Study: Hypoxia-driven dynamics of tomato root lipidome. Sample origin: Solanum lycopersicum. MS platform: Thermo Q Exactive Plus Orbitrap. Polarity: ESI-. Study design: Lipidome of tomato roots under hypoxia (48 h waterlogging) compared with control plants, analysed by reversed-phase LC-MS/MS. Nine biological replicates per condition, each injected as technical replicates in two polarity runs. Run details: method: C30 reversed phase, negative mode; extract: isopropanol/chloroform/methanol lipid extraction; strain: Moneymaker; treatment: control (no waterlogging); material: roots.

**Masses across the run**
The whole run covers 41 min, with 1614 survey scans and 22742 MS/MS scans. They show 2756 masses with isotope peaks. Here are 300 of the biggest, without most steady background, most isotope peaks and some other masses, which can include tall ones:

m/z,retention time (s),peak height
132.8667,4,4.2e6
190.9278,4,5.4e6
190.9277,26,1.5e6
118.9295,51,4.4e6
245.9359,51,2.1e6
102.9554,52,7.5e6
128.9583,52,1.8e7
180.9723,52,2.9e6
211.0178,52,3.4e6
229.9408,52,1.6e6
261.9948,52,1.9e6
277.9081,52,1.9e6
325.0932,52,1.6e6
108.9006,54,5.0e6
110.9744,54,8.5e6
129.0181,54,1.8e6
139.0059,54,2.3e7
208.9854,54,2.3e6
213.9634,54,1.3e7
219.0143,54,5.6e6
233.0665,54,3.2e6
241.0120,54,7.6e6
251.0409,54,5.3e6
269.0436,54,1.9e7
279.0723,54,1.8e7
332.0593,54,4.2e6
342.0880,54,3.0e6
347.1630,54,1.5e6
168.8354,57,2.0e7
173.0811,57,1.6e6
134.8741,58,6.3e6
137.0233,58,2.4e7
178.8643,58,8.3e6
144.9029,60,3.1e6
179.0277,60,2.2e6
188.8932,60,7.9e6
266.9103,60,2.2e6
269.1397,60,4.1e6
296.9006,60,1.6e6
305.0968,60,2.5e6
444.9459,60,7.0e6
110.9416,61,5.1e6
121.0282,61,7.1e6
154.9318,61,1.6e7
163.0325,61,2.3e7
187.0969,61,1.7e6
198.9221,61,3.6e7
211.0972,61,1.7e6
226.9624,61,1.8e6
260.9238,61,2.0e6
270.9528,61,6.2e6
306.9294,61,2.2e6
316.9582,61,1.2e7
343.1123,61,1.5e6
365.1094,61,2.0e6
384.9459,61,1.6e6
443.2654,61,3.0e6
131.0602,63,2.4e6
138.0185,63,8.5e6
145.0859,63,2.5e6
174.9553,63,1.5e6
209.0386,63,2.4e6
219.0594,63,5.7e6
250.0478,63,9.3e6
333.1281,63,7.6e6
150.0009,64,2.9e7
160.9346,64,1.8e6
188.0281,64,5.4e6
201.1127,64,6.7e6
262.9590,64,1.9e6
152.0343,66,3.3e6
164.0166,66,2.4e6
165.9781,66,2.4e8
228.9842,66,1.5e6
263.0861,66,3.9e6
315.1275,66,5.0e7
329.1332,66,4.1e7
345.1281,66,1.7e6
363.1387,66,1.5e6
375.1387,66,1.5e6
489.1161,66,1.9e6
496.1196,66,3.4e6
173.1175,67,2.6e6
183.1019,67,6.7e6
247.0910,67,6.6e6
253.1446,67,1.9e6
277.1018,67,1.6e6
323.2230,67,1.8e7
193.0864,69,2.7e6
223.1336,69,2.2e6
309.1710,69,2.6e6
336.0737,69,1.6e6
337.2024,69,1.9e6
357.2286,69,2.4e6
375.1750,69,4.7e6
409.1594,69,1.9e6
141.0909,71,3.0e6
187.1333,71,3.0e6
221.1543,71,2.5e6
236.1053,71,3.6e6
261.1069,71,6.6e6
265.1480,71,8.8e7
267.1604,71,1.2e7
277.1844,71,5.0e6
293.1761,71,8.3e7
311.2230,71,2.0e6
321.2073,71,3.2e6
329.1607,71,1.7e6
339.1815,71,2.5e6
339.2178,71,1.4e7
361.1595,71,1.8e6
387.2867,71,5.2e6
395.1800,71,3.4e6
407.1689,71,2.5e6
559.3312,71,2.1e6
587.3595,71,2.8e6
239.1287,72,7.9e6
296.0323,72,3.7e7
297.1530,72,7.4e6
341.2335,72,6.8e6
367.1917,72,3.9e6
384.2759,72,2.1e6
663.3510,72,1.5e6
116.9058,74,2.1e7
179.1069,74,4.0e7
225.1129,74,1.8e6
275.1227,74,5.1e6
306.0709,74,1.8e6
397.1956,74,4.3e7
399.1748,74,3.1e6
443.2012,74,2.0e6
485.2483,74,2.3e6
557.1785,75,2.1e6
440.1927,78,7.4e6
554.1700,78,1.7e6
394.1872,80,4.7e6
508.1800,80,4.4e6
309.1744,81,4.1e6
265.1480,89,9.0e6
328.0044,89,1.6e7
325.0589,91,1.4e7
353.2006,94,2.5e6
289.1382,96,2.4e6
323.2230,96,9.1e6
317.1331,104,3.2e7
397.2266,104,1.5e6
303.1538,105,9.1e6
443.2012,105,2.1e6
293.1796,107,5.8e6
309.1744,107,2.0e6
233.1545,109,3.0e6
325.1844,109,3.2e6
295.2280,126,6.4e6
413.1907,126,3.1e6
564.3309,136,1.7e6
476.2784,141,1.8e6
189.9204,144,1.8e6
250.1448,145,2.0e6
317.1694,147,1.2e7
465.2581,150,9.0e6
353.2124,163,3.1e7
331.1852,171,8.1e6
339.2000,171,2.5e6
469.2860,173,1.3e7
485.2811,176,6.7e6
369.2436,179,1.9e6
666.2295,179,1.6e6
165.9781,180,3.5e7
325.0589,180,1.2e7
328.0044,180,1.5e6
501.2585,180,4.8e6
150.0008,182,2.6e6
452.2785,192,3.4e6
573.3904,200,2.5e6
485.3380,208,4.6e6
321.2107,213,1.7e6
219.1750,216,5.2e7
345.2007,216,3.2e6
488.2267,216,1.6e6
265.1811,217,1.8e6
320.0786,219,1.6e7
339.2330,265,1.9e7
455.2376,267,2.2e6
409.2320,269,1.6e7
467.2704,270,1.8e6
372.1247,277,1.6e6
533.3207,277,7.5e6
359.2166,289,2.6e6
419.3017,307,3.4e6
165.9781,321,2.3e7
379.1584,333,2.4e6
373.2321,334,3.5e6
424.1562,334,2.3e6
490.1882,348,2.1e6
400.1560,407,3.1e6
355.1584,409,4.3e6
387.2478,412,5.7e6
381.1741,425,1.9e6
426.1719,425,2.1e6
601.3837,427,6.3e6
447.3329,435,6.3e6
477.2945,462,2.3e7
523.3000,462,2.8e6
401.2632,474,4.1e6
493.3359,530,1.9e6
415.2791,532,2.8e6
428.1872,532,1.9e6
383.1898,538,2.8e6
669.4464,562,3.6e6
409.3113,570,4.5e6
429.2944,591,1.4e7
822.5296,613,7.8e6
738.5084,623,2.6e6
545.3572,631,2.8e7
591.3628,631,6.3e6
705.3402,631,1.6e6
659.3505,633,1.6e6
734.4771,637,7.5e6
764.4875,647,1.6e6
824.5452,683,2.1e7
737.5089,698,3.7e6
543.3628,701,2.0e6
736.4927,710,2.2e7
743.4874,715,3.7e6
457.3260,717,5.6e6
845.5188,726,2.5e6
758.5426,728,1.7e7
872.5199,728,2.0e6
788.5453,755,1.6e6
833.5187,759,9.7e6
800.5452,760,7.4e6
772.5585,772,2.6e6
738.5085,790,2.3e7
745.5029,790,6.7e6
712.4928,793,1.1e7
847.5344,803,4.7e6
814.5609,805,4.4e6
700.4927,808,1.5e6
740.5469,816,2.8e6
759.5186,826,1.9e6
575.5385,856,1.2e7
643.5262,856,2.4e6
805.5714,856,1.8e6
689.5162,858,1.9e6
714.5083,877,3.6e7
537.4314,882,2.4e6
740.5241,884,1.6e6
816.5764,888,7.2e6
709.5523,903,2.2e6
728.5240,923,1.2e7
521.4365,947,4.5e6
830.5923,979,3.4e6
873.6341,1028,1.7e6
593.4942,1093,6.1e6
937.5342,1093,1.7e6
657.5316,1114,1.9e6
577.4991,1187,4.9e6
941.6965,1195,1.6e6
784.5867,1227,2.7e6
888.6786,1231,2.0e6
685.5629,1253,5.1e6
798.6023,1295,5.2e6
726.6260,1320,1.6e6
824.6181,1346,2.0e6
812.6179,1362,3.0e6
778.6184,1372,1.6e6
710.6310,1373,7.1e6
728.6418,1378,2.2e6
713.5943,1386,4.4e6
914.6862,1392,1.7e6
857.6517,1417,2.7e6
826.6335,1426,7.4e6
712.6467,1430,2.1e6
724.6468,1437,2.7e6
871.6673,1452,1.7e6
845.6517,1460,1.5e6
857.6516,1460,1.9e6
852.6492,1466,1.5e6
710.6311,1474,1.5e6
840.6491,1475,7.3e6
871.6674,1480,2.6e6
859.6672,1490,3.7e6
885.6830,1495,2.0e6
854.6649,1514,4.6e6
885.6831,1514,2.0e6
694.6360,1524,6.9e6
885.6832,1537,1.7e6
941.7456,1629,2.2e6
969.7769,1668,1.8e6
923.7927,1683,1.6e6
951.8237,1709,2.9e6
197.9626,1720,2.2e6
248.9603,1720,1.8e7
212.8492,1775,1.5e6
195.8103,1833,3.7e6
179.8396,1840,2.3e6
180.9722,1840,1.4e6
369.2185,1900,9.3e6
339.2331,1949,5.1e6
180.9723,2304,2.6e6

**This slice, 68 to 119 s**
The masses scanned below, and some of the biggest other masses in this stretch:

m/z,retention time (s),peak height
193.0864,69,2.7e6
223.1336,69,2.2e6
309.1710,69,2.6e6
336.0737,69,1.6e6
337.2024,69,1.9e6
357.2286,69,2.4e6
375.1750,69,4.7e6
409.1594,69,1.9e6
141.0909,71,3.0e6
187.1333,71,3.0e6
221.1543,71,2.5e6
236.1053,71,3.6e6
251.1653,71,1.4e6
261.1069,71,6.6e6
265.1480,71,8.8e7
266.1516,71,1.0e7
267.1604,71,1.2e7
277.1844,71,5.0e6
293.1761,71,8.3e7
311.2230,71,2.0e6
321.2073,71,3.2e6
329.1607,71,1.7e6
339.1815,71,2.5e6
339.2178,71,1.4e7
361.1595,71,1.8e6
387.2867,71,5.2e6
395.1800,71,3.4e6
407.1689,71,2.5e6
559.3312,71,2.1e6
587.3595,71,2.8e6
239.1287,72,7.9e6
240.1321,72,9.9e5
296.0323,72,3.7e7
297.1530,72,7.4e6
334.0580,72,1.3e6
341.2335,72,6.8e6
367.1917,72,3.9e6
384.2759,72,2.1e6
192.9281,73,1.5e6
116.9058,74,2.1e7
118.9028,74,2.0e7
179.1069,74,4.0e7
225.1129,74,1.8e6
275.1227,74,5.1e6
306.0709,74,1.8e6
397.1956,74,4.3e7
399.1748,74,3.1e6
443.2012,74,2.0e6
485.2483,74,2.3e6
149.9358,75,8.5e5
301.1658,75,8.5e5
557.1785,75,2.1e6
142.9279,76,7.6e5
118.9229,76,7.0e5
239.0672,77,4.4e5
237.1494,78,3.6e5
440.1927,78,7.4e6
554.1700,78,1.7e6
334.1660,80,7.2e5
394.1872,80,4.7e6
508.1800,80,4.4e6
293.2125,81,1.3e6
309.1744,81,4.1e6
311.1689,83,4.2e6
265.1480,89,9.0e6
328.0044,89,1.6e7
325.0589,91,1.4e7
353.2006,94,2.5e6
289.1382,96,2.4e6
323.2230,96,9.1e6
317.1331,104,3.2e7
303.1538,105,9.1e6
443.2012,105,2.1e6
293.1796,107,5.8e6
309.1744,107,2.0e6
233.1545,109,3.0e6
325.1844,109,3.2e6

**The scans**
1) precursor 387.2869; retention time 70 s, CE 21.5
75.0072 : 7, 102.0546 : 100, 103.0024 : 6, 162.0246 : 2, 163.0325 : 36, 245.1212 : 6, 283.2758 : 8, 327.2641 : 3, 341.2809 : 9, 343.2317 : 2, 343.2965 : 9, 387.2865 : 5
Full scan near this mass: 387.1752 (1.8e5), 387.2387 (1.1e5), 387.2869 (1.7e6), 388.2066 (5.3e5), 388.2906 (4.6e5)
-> Tentative composition C20H39N2O5-. A better scan would help confirm this.

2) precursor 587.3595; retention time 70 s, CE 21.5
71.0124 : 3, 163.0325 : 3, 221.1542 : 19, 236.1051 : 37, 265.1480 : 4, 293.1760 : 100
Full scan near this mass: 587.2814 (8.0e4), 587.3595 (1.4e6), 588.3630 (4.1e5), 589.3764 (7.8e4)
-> Tentative composition C34H51O8-. Estimated probability 0.77.
Peak assignments: 293.1760: C17H25O4-; 236.1051: C13H16O4-•; 221.1542: C14H21O2-

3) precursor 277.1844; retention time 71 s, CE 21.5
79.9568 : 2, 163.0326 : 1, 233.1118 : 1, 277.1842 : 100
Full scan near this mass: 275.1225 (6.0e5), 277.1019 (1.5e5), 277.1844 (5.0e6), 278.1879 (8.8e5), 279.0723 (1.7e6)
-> Tentative composition C14H29O3S-. A better scan would help confirm this.

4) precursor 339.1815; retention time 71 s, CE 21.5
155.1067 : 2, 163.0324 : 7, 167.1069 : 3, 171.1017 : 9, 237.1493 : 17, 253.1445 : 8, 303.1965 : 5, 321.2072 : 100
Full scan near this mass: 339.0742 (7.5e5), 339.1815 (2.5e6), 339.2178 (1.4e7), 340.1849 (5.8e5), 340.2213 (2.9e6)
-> Tentative composition C18H27O6-. A better scan would help confirm this. Much of the strong signal is not assigned to this ion. The spectrum may be mixed.

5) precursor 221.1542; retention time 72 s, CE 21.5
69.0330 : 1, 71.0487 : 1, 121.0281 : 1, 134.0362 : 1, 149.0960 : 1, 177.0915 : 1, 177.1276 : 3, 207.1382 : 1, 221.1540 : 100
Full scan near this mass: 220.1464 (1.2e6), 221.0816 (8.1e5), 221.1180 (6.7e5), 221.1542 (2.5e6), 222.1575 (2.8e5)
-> Comes out with scan 2, which has this ion among its fragments, so it may be a piece formed before the scan. From this scan alone: Tentative composition C14H21O2-. A better scan would help confirm this. Estimated probability 0.78.
Peak assignments: 221.1540: C14H21O2- precursor; 207.1382: C13H19O2- loss of CH2; 177.1276: C12H17O- loss of C2H4O; 177.0915: C11H13O2- loss of C3H8

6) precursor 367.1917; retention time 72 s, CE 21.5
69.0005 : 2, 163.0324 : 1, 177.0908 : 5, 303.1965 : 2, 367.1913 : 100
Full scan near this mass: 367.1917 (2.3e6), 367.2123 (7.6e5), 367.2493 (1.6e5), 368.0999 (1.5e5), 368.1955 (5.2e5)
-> Tentative composition C23H27O4-.

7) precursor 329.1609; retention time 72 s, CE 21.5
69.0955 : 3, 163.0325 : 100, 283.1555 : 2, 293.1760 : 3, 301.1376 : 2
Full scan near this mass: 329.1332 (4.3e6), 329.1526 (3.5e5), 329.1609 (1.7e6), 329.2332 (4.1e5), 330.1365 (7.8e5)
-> Ion formula C16H25O7-; adduct and structure open. A better scan would help confirm this. Much of the strong signal is not assigned to this ion. The spectrum may be mixed.

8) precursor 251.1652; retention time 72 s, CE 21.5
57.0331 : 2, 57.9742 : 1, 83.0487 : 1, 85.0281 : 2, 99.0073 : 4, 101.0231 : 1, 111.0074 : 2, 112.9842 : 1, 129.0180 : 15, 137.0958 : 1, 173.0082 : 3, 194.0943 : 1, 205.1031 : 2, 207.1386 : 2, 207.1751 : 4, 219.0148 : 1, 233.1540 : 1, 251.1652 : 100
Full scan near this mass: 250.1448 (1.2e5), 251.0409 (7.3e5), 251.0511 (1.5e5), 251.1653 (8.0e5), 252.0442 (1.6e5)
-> Tentative composition C15H23O3-. The spectrum may be mixed.

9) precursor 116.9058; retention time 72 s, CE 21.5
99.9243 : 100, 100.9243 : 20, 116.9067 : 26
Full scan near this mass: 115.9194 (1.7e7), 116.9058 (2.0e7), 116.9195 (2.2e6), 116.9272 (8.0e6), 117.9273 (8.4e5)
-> Likely inorganic or metal-containing ion. A better scan would help confirm this. Estimated probability 0.78.

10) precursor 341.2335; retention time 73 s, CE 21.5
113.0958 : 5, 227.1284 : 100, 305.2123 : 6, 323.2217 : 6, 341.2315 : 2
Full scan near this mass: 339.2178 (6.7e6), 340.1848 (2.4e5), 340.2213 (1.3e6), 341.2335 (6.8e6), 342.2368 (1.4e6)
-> Ion formula C19H33O5-; adduct and structure open. Estimated probability 1.00. Class: Fatty Acyls.
Peak assignments: 341.2315: C19H33O5- precursor; 305.2123: C19H29O3- loss of 2 H2O; 227.1284: C12H19O4- loss of C7H14O

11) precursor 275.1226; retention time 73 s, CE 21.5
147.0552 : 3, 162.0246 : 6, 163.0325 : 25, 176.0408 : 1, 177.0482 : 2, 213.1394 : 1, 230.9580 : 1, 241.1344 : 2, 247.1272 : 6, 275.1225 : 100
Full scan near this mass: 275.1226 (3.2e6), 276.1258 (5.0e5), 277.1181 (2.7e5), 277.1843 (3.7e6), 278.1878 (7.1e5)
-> Likely formula C15H20N2OS ([M-H]-, ion C15H19N2OS-).

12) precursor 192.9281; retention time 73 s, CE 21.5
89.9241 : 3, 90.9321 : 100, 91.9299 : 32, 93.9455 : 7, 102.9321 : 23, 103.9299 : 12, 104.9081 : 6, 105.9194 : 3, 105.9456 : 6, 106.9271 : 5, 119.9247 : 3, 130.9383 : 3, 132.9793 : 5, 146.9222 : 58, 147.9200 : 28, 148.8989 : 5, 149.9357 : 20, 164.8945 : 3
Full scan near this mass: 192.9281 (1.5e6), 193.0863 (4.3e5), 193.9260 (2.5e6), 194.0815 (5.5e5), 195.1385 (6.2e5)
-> Likely inorganic or metal-containing ion. Estimated probability 0.80.

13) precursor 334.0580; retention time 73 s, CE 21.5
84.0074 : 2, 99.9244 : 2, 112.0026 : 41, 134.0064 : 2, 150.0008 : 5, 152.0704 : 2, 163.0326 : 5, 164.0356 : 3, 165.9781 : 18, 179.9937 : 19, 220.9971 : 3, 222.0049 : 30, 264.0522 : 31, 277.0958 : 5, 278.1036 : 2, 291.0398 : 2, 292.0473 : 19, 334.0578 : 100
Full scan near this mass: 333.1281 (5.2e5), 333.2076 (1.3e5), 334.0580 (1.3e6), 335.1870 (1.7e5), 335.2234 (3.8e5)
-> Tentative composition C16H8N5O4-. This ion alone may not settle the call. Estimated probability 0.60.

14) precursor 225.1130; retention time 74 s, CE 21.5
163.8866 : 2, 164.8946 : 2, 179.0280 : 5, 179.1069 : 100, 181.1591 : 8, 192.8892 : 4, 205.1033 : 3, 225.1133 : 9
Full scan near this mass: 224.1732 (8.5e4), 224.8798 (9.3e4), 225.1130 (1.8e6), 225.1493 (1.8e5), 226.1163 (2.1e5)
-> Tentative composition C12H17O4-. A better scan would help confirm this. Estimated probability 0.83.
Peak assignments: 225.1133: C12H17O4- precursor; 179.1069: C11H15O2- loss of CH2O2

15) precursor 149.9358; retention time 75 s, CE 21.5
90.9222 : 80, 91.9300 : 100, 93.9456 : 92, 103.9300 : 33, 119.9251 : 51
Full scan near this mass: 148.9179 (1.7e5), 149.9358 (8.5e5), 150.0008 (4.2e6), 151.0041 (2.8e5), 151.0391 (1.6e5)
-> Likely inorganic or metal-containing ion. Estimated probability 0.80. The spectrum may be mixed.

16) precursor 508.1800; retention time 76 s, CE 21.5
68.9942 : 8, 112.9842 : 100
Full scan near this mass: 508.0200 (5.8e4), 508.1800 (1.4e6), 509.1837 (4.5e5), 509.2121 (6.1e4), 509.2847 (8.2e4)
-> Tentative composition C22H31NNaO11-. This ion alone may not settle the call.

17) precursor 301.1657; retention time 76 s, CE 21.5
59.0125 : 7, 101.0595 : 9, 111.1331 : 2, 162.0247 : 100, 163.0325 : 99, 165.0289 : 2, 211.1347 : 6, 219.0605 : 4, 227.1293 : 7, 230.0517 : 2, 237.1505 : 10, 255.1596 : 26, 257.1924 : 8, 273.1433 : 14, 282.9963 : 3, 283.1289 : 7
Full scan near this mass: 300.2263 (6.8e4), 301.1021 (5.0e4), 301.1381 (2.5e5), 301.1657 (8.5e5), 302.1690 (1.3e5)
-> Tentative composition C15H25O6-. Much of the strong signal is not assigned to this ion.

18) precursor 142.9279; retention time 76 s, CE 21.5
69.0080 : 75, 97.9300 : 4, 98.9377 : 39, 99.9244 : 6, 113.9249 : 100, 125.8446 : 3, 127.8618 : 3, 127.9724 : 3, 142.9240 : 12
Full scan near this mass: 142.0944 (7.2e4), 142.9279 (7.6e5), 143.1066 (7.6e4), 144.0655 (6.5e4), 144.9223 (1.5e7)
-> Likely inorganic or metal-containing ion. A better scan would help confirm this. Estimated probability 0.78.

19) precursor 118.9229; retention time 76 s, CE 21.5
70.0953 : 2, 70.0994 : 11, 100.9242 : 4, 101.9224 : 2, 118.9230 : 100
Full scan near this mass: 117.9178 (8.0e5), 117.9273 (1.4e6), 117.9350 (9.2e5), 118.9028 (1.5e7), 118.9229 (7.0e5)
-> Likely inorganic or metal-containing ion. A better scan would help confirm this. Estimated probability 0.78. The spectrum may be mixed.

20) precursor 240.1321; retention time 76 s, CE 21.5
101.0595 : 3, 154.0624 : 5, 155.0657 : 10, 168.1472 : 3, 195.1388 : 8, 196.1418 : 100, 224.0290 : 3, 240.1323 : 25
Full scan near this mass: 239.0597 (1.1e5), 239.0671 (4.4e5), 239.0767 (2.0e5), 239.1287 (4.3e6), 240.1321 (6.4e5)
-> Tentative composition C13H19O4-. What was isolated is the M+1 isotope of that ion.

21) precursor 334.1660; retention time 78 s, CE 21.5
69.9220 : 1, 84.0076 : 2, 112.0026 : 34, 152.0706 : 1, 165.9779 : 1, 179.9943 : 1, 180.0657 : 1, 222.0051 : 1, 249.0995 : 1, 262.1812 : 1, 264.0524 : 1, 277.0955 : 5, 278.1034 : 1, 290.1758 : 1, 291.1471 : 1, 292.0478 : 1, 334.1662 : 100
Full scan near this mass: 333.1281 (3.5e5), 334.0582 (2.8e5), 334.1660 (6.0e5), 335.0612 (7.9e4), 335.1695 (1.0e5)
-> Tentative composition C18H24NO5-.

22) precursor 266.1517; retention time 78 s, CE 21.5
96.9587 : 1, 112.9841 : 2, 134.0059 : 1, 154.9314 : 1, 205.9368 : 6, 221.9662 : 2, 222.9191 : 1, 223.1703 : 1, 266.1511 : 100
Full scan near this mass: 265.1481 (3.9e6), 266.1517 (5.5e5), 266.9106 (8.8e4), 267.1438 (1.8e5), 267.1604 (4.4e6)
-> Tentative composition C12H25O4S-. What was isolated is the M+1 isotope of that ion.

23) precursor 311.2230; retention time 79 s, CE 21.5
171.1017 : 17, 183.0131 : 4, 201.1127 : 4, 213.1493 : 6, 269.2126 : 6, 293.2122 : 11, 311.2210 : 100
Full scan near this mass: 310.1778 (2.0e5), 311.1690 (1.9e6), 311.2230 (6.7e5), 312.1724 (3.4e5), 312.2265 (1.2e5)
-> Likely formula C18H32O4 ([M-H]-, ion C18H31O4-). Estimated probability 0.78. The spectrum may be mixed.
Peak assignments: 311.2210: C18H31O4- precursor; 293.2122: C18H29O3- loss of H2O; 269.2126: C16H29O3- loss of C2H2O; 213.1493: C12H21O3- loss of C6H10O; 201.1127: C10H17O4- loss of C8H14; 171.1017: C9H15O3- loss of C9H16O

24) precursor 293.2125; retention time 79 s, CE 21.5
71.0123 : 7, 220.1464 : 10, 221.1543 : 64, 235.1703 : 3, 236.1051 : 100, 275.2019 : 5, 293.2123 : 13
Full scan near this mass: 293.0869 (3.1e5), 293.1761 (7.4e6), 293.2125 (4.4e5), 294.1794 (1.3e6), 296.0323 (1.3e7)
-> Likely formula C18H30O3 ([M-H]-, ion C18H29O3-). The spectrum may be mixed.

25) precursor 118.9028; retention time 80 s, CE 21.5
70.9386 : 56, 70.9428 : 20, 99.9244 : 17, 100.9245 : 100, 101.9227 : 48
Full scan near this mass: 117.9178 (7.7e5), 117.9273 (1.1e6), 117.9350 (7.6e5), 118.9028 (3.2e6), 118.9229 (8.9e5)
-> Likely inorganic or metal-containing ion. Estimated probability 0.65.

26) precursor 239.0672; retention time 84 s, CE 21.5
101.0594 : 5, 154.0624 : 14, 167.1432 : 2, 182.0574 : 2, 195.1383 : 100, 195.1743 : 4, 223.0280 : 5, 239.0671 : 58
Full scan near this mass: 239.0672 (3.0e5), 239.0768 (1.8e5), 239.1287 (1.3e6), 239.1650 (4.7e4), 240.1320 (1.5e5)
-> Ion formula C10H11N2O5-; adduct and structure open. A better scan would help confirm this. Much of the strong signal is not assigned to this ion. The spectrum may be mixed.

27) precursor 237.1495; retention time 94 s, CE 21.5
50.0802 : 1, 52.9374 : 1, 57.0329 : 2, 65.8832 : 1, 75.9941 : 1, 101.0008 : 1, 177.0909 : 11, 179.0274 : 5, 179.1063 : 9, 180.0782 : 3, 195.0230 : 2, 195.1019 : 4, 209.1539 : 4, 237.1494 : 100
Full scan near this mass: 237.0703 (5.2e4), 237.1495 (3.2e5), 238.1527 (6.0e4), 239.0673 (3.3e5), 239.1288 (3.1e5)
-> Tentative composition C14H21O3-. This ion alone may not settle the call.

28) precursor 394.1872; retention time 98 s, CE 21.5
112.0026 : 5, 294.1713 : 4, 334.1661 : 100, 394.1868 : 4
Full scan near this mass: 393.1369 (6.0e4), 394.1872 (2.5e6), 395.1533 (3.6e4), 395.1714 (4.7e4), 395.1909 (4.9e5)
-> Tentative composition C20H28NO7-. Estimated probability 0.78.
Peak assignments: 394.1868: C20H28NO7- precursor; 334.1661: C18H24NO5- loss of C2H4O2

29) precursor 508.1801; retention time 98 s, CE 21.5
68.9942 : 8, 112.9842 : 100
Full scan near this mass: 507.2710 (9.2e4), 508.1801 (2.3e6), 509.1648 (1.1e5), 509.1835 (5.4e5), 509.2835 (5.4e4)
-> Elutes with scan 28, and the two masses fit one molecule, C20H29NO7, as [M-H]- there and [M+CF3COO]- here. The ion is then C22H29F3NO9-.

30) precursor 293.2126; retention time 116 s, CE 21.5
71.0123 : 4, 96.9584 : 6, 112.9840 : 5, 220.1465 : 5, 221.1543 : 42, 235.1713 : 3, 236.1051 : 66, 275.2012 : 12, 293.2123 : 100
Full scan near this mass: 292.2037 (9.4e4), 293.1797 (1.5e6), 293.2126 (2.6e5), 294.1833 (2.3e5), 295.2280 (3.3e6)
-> Likely formula C18H30O3 ([M-H]-, ion C18H29O3-). The spectrum may be mixed.

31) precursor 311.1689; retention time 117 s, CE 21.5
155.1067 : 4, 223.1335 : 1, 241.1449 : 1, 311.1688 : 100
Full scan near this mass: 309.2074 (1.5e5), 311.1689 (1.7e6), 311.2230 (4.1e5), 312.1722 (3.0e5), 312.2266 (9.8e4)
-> Tentative composition C17H27O3S-. A better scan would help confirm this.

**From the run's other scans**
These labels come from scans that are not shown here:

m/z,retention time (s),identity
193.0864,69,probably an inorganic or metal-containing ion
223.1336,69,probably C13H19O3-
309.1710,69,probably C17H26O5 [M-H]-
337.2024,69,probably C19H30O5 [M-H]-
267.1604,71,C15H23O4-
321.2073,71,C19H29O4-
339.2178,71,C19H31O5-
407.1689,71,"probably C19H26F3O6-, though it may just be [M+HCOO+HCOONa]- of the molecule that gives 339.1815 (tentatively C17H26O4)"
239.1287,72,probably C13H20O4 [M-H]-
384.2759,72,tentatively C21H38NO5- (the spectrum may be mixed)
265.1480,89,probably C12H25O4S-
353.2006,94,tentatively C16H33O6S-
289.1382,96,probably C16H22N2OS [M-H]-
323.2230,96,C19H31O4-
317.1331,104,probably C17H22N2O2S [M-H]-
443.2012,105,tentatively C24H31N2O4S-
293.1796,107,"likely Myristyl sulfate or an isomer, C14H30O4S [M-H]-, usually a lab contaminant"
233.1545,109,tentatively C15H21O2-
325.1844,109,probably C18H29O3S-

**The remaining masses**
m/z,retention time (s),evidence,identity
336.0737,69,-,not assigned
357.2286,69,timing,probably [M+HCOO]- of the molecule that gives 311.2230 (C18H32O4)
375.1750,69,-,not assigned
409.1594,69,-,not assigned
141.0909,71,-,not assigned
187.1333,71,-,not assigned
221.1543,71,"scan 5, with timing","C14H21O2-, probably an in-source fragment of the molecule that gives 587.3595 (tentatively C34H51O8-)"
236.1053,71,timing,probably an in-source fragment of the molecule that gives 587.3595 (tentatively C34H51O8-)
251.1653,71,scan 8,tentatively C15H23O3- (the spectrum may be mixed)
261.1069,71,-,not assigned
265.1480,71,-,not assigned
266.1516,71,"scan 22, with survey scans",probably an isotope peak of 265.1480
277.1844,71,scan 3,tentatively C14H29O3S-
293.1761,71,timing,probably [M-H]- of the molecule that gives 339.1815 (tentatively C17H26O4)
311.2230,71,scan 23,probably C18H32O4 [M-H]- (the spectrum may be mixed)
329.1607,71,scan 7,probably C16H25O7- (the spectrum may be mixed)
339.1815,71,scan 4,"tentatively C18H27O6- (the spectrum may be mixed), which with 293.1761 and 587.3595 fits [M+HCOO]- of C17H26O4"
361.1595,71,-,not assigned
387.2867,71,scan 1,tentatively C20H39N2O5-
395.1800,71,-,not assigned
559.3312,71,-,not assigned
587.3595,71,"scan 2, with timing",probably [2M-H]- of the molecule that gives 339.1815 (tentatively C17H26O4)
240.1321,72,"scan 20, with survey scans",probably an isotope peak of 239.1287
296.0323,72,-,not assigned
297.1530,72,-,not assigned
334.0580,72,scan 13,tentatively C16H8N5O4-
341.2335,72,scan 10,C19H33O5-
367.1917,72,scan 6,tentatively C23H27O4-
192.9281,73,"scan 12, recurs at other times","probably an inorganic or metal-containing ion (perhaps background, or a peak's tail)"
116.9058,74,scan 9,probably an inorganic or metal-containing ion
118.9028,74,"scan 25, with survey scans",probably an isotope peak of 116.9058
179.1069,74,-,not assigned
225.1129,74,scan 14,tentatively C12H17O4-
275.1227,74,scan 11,probably C15H20N2OS [M-H]-
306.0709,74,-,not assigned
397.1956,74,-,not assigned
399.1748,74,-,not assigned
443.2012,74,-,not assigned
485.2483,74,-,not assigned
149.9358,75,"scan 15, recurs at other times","probably an inorganic or metal-containing ion (perhaps background, or a peak's tail)"
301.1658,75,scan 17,tentatively C15H25O6- (the spectrum may be mixed)
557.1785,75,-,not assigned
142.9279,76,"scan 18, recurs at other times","probably an inorganic or metal-containing ion (perhaps background, or a peak's tail)"
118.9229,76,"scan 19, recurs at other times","probably an inorganic or metal-containing ion (perhaps background, or a peak's tail)"
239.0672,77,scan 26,probably C10H11N2O5- (the spectrum may be mixed)
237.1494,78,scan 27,tentatively C14H21O3-
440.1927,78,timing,probably [M+HCOO]- of the molecule that gives 394.1872 (tentatively C20H29NO7)
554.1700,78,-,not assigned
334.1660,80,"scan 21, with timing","C18H24NO5-, probably an in-source fragment of the molecule that gives 394.1872 (tentatively C20H29NO7)"
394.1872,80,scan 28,"tentatively C20H28NO7-, which with 440.1927 and 334.1660 fits [M-H]- of C20H29NO7"
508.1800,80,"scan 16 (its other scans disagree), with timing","tentatively C22H31NNaO11-, though it may just be [M+CF3COO]- of the molecule that gives 394.1872 (tentatively C20H29NO7)"
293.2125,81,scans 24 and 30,probably C18H30O3 [M-H]- (the spectrum may be mixed)
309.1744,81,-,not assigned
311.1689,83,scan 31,tentatively C17H27O3S-
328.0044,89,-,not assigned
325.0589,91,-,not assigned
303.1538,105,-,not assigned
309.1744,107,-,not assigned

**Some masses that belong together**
- At 71 s, 2 masses probably come from one molecule, C18H32O4: 311.2230 [M-H]- and 357.2286 [M+HCOO]-.
- At 71 s, 3 masses probably come from one molecule, C17H26O4: 339.1815 [M+HCOO]-, 293.1761 [M-H]- and 587.3595 [2M-H]-.
- At 80 s, 3 masses probably come from one molecule, C20H29NO7: 394.1872 [M-H]-, 440.1927 [M+HCOO]- and 334.1660 fragment.